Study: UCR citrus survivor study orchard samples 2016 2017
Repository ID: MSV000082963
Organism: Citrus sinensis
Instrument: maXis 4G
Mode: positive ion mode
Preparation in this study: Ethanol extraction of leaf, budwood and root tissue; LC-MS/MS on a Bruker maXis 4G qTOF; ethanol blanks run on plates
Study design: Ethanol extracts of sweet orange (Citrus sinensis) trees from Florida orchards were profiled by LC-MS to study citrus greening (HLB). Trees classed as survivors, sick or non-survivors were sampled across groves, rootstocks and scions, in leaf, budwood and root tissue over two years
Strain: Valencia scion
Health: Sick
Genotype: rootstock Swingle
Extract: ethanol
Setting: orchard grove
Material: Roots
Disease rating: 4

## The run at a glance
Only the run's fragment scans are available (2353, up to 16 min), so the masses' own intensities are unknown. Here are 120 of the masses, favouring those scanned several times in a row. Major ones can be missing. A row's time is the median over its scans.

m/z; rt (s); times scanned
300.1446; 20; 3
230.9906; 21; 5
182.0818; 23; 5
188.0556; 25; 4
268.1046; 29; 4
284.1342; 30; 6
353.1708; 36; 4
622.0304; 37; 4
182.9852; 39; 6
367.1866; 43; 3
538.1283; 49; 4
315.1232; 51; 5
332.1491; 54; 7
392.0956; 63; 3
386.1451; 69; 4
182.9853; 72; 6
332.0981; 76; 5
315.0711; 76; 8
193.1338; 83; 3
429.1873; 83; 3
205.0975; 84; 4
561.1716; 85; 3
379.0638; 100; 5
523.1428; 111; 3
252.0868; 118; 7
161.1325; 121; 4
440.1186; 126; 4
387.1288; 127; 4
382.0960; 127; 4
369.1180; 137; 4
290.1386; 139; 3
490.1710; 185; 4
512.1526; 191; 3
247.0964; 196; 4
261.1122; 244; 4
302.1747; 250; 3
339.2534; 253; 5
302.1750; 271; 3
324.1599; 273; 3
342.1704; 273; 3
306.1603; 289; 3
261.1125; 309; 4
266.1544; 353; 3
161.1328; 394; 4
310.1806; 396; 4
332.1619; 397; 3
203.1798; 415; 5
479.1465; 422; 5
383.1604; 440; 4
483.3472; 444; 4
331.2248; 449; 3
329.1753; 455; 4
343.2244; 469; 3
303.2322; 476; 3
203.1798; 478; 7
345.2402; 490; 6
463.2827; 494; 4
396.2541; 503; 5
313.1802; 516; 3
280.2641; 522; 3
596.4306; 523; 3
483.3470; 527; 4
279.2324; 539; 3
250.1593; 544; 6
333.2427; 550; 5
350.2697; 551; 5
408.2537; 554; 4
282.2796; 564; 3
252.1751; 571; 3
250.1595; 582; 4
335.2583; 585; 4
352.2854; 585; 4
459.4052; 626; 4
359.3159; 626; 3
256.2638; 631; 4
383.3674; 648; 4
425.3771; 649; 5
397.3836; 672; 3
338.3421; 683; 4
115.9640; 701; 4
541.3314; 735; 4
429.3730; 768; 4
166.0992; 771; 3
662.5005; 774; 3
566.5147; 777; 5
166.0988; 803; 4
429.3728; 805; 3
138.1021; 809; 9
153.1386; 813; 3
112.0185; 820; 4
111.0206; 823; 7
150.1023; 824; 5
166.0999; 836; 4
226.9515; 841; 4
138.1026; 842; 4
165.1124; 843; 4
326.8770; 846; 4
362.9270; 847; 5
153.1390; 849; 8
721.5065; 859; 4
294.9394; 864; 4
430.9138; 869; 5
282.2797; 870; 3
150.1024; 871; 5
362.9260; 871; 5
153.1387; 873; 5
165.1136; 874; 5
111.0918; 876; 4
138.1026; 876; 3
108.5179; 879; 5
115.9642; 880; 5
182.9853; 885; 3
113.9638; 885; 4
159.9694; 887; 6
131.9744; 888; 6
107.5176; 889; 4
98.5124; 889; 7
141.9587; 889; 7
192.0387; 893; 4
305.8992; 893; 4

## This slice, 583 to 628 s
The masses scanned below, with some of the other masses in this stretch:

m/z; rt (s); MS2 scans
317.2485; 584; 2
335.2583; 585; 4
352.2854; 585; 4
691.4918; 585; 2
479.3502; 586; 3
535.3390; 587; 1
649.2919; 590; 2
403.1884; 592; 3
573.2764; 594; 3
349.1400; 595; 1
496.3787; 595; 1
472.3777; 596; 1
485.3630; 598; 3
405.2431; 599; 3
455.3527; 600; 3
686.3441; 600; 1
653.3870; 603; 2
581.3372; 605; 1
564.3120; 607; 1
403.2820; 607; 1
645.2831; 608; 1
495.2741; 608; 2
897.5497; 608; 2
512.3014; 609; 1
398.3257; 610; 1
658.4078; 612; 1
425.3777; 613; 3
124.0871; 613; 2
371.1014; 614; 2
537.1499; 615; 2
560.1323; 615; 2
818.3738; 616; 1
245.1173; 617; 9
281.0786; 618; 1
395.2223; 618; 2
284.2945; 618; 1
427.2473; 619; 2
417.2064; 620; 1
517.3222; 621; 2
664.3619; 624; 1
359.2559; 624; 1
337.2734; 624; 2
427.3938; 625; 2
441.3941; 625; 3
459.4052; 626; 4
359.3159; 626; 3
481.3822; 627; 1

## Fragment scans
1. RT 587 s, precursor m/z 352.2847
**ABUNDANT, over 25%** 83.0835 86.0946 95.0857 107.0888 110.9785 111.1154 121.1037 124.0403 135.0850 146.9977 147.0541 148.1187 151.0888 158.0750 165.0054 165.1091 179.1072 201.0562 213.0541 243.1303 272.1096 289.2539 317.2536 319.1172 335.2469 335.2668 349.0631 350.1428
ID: Tentative composition C21H38NO3+. Much of the strong signal is not assigned to this ion.

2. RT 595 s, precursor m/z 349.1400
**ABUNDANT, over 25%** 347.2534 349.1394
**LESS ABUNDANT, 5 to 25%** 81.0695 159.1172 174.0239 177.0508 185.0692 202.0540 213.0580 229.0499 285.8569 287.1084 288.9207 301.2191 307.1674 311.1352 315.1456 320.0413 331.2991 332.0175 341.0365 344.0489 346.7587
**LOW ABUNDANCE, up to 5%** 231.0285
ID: Fragments with one fitting formula: 159.1172 C12H15+, 81.0695 C6H9+.

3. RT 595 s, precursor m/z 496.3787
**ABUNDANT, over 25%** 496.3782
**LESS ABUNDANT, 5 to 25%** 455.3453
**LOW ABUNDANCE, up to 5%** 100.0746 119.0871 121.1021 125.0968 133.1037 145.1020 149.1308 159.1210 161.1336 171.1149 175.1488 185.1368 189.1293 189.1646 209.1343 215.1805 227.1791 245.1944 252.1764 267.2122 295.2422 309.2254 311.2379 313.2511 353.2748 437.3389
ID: Tentative composition C32H50NO3+.

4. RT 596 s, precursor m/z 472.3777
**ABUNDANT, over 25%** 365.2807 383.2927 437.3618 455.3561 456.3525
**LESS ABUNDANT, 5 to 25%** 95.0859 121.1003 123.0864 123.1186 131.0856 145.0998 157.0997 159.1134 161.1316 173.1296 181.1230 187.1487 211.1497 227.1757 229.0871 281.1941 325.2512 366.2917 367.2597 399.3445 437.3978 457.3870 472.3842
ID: Fragments with one fitting formula: 159.1134 C7H15N2O2+, 131.0856 C10H11+, 95.0859 C7H11+.

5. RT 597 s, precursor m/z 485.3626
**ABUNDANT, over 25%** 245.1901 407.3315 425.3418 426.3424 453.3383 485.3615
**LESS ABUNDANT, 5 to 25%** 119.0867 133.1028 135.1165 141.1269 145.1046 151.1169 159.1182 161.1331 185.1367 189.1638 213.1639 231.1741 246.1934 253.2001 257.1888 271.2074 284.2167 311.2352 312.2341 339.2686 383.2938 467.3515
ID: Composition C31H49O4+; not identified further.

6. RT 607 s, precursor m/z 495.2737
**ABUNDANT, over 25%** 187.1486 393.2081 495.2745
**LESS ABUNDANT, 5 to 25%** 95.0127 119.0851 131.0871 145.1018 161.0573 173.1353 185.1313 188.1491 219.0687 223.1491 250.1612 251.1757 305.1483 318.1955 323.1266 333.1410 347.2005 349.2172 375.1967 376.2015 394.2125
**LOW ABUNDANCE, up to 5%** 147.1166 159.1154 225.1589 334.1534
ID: Tentative composition C30H39O6+.

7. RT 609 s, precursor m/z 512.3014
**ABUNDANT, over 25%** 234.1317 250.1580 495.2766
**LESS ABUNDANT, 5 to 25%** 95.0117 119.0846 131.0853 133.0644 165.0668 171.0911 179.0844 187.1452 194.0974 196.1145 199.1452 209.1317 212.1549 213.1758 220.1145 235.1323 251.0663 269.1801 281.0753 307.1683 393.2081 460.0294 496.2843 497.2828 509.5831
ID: Tentative composition C30H42NO6+. Another ion of the same compound would help confirm this.

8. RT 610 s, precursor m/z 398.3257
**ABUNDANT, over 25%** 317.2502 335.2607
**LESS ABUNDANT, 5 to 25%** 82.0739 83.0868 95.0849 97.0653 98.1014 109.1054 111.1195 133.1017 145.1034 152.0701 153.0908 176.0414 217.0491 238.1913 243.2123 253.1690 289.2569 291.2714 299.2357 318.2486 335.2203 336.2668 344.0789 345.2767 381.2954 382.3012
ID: Tentative composition C23H44NO4+. This scan alone may not settle the call.

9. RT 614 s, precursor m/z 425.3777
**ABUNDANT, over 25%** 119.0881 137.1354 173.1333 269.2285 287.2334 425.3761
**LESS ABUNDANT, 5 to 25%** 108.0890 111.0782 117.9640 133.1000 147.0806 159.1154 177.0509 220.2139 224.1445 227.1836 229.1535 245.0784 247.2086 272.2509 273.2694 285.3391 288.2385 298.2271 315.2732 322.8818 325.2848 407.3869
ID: Composition C30H49O+; not identified further. This scan alone may not settle the call. Much of the strong signal is not assigned to this ion.

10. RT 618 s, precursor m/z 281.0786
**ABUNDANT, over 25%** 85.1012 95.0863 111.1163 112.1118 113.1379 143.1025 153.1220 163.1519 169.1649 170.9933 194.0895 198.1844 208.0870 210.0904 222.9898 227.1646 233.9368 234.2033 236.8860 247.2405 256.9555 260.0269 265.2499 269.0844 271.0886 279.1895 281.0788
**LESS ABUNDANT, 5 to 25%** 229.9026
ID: Tentative composition C15H14NaO4+. Much of the strong signal is not assigned to this ion.

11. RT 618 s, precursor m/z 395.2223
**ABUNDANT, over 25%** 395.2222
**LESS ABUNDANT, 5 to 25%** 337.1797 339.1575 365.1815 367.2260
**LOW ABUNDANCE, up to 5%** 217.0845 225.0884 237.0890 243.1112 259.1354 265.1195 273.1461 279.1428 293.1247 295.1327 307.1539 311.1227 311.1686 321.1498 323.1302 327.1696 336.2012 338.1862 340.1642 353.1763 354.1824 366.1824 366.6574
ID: Tentative composition C25H31O4+.

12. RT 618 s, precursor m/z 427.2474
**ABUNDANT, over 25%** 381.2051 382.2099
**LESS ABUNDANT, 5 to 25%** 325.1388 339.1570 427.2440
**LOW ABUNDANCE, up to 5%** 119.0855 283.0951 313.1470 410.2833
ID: Tentative composition C26H35O5+. This scan alone may not settle the call.

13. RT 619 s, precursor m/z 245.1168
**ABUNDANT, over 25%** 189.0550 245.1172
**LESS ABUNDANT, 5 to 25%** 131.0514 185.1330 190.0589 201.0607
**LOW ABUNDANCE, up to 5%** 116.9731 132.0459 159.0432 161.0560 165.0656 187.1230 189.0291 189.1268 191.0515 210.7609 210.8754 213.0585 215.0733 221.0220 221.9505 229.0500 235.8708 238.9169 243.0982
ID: [M+H]+ of C15H16O3; a weak lead is Osthole, COc1ccc2ccc(=O)oc2c1CC=C(C)C or something close to it.

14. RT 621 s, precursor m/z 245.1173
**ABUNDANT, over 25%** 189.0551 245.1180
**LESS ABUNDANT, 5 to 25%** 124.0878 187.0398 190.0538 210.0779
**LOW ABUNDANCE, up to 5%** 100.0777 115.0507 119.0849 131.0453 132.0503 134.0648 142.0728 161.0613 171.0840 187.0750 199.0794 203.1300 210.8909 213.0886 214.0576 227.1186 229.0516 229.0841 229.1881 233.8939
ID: [M+H]+ of C15H16O3; a weak lead is Osthole, COc1ccc2ccc(=O)oc2c1CC=C(C)C or something close to it. Class: Coumarins and derivatives.
Fragment ions: 119.0849 C9H11+ | 187.0398 C11H7O3+ loss of C4H10 | 187.0750 C12H11O2+ loss of C3H6O | 189.0551 C11H9O3+ loss of C4H8 | 245.1180 C15H17O3+ precursor
Ranked candidates for C15H16O3 [M+H]+: Osthole, COc1ccc2ccc(=O)oc2c1CC=C(C)C, p=34% | 2-methoxy-8-(3-methylbut-2-enyl)chromen-4-one, COc1cc(=O)c2cccc(CC=C(C)C)c2o1, p=6% | not listed, p=60%

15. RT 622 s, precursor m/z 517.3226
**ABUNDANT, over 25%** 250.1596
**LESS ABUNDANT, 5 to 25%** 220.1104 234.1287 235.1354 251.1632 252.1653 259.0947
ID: Likely formula C36H40N2O ([M+H]+, ion C36H41N2O+).
Fragment ions: 234.1287 C17H16N+ | 235.1354 C17H17N+• | 250.1596 C18H20N+

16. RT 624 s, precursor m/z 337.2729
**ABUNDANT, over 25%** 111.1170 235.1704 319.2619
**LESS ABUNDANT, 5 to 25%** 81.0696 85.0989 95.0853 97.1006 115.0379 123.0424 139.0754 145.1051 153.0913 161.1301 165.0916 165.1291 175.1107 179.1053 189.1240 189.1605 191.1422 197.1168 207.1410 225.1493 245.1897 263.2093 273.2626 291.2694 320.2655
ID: Composition C21H37O3+; not identified further. This scan alone may not settle the call.

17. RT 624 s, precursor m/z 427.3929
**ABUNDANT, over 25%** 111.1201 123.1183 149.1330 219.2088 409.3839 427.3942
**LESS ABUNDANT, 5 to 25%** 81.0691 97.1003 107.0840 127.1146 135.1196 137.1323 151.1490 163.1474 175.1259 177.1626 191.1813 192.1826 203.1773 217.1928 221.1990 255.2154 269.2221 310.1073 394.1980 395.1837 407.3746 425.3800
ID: Composition C30H51O+; not identified further.

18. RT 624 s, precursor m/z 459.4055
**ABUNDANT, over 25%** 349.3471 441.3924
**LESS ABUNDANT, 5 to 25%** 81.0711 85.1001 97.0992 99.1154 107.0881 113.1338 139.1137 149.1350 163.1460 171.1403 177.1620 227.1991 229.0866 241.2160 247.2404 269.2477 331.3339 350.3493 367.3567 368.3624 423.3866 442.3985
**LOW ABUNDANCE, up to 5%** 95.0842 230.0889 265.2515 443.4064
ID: Tentative composition C27H55O5+. This scan alone may not settle the call.

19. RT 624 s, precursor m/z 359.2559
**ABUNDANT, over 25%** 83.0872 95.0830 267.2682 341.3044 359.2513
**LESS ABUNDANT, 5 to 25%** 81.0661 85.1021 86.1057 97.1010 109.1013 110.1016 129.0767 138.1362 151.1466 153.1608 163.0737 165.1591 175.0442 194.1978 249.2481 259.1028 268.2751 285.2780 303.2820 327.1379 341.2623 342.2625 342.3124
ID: Fragments with one fitting formula: 109.1013 C8H13+, 97.1010 C7H13+.

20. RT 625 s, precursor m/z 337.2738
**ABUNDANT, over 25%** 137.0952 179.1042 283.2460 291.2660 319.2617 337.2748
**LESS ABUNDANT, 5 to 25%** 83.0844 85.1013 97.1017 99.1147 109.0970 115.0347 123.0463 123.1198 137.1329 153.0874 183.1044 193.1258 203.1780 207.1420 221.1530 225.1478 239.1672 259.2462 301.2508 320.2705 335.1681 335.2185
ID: Composition C21H37O3+; not identified further.

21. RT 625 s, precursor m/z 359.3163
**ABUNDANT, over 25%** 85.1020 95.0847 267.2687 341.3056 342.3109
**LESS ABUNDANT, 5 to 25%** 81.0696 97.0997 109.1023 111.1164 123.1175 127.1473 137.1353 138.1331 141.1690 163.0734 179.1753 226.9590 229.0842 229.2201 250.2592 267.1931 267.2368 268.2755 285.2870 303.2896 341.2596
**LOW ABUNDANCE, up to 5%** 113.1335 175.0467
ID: Probably MG 18:0, C21H42O4, as [M+H]+.
Fragment ions: 81.0696 C6H9+ | 85.1020 C6H13+ | 95.0847 C7H11+ | 109.1023 C8H13+ | 111.1164 C8H15+ | 113.1335 C8H17+ | 123.1175 C9H15+ | 127.1473 C9H19+ | 267.2687 C18H35O+ loss of C3H8O3 | 303.2896 C18H39O3+ loss of C3H4O | 341.3056 C21H41O3+ loss of H2O

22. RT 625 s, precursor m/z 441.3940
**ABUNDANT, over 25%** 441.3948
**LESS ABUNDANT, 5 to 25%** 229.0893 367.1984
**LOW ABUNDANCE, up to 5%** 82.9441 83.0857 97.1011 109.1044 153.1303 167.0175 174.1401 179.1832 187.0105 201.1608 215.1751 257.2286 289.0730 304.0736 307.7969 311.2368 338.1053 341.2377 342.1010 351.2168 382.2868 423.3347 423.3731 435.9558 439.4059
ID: Composition C27H53O4+; not identified further. Another ion of the same compound would help confirm this.

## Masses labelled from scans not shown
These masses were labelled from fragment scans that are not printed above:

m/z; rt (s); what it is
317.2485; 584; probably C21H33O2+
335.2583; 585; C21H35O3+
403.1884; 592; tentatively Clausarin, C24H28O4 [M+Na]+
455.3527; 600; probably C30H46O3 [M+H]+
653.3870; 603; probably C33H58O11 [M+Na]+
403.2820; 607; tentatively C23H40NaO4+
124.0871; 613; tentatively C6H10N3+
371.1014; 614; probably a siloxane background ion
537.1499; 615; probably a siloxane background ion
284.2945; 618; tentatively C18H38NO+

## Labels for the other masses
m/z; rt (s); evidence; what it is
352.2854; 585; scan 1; tentatively C21H38NO3+ (the spectrum may be mixed)
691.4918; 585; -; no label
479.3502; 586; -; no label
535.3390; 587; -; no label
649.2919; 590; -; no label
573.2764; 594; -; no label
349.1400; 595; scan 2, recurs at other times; no label (perhaps background, or a peak's tail)
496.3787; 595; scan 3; tentatively C32H50NO3+
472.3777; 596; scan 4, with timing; probably [M+NH4]+ of the molecule that gives 455.3527 (C30H46O3)
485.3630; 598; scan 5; probably C31H49O4+
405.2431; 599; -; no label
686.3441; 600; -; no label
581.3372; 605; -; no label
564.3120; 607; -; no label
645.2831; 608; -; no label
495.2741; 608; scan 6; tentatively C30H39O6+
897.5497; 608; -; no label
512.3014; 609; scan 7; tentatively C30H42NO6+
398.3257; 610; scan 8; tentatively C23H44NO4+
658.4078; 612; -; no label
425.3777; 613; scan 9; probably C30H49O+ (the spectrum may be mixed)
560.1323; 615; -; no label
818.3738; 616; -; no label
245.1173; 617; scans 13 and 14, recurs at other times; tentatively Osthole or an isomer, C15H16O3 [M+H]+ (perhaps background, or a peak's tail)
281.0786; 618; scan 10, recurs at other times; tentatively C15H14NaO4+ (the spectrum may be mixed) (perhaps background, or a peak's tail)
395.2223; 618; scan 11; tentatively C25H31O4+
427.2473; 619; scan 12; tentatively C26H35O5+
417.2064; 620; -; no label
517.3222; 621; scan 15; probably C36H40N2O [M+H]+
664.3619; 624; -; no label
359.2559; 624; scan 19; no label
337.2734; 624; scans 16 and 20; probably C21H37O3+
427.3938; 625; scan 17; probably C30H51O+
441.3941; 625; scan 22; probably C27H53O4+
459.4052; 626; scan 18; tentatively C27H55O5+
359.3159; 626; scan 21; likely MG 18:0, C21H42O4 [M+H]+
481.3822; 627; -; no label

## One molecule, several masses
- At 600 s, 2 masses probably come from one molecule, C30H46O3: 455.3527 [M+H]+ and 472.3777 [M+NH4]+.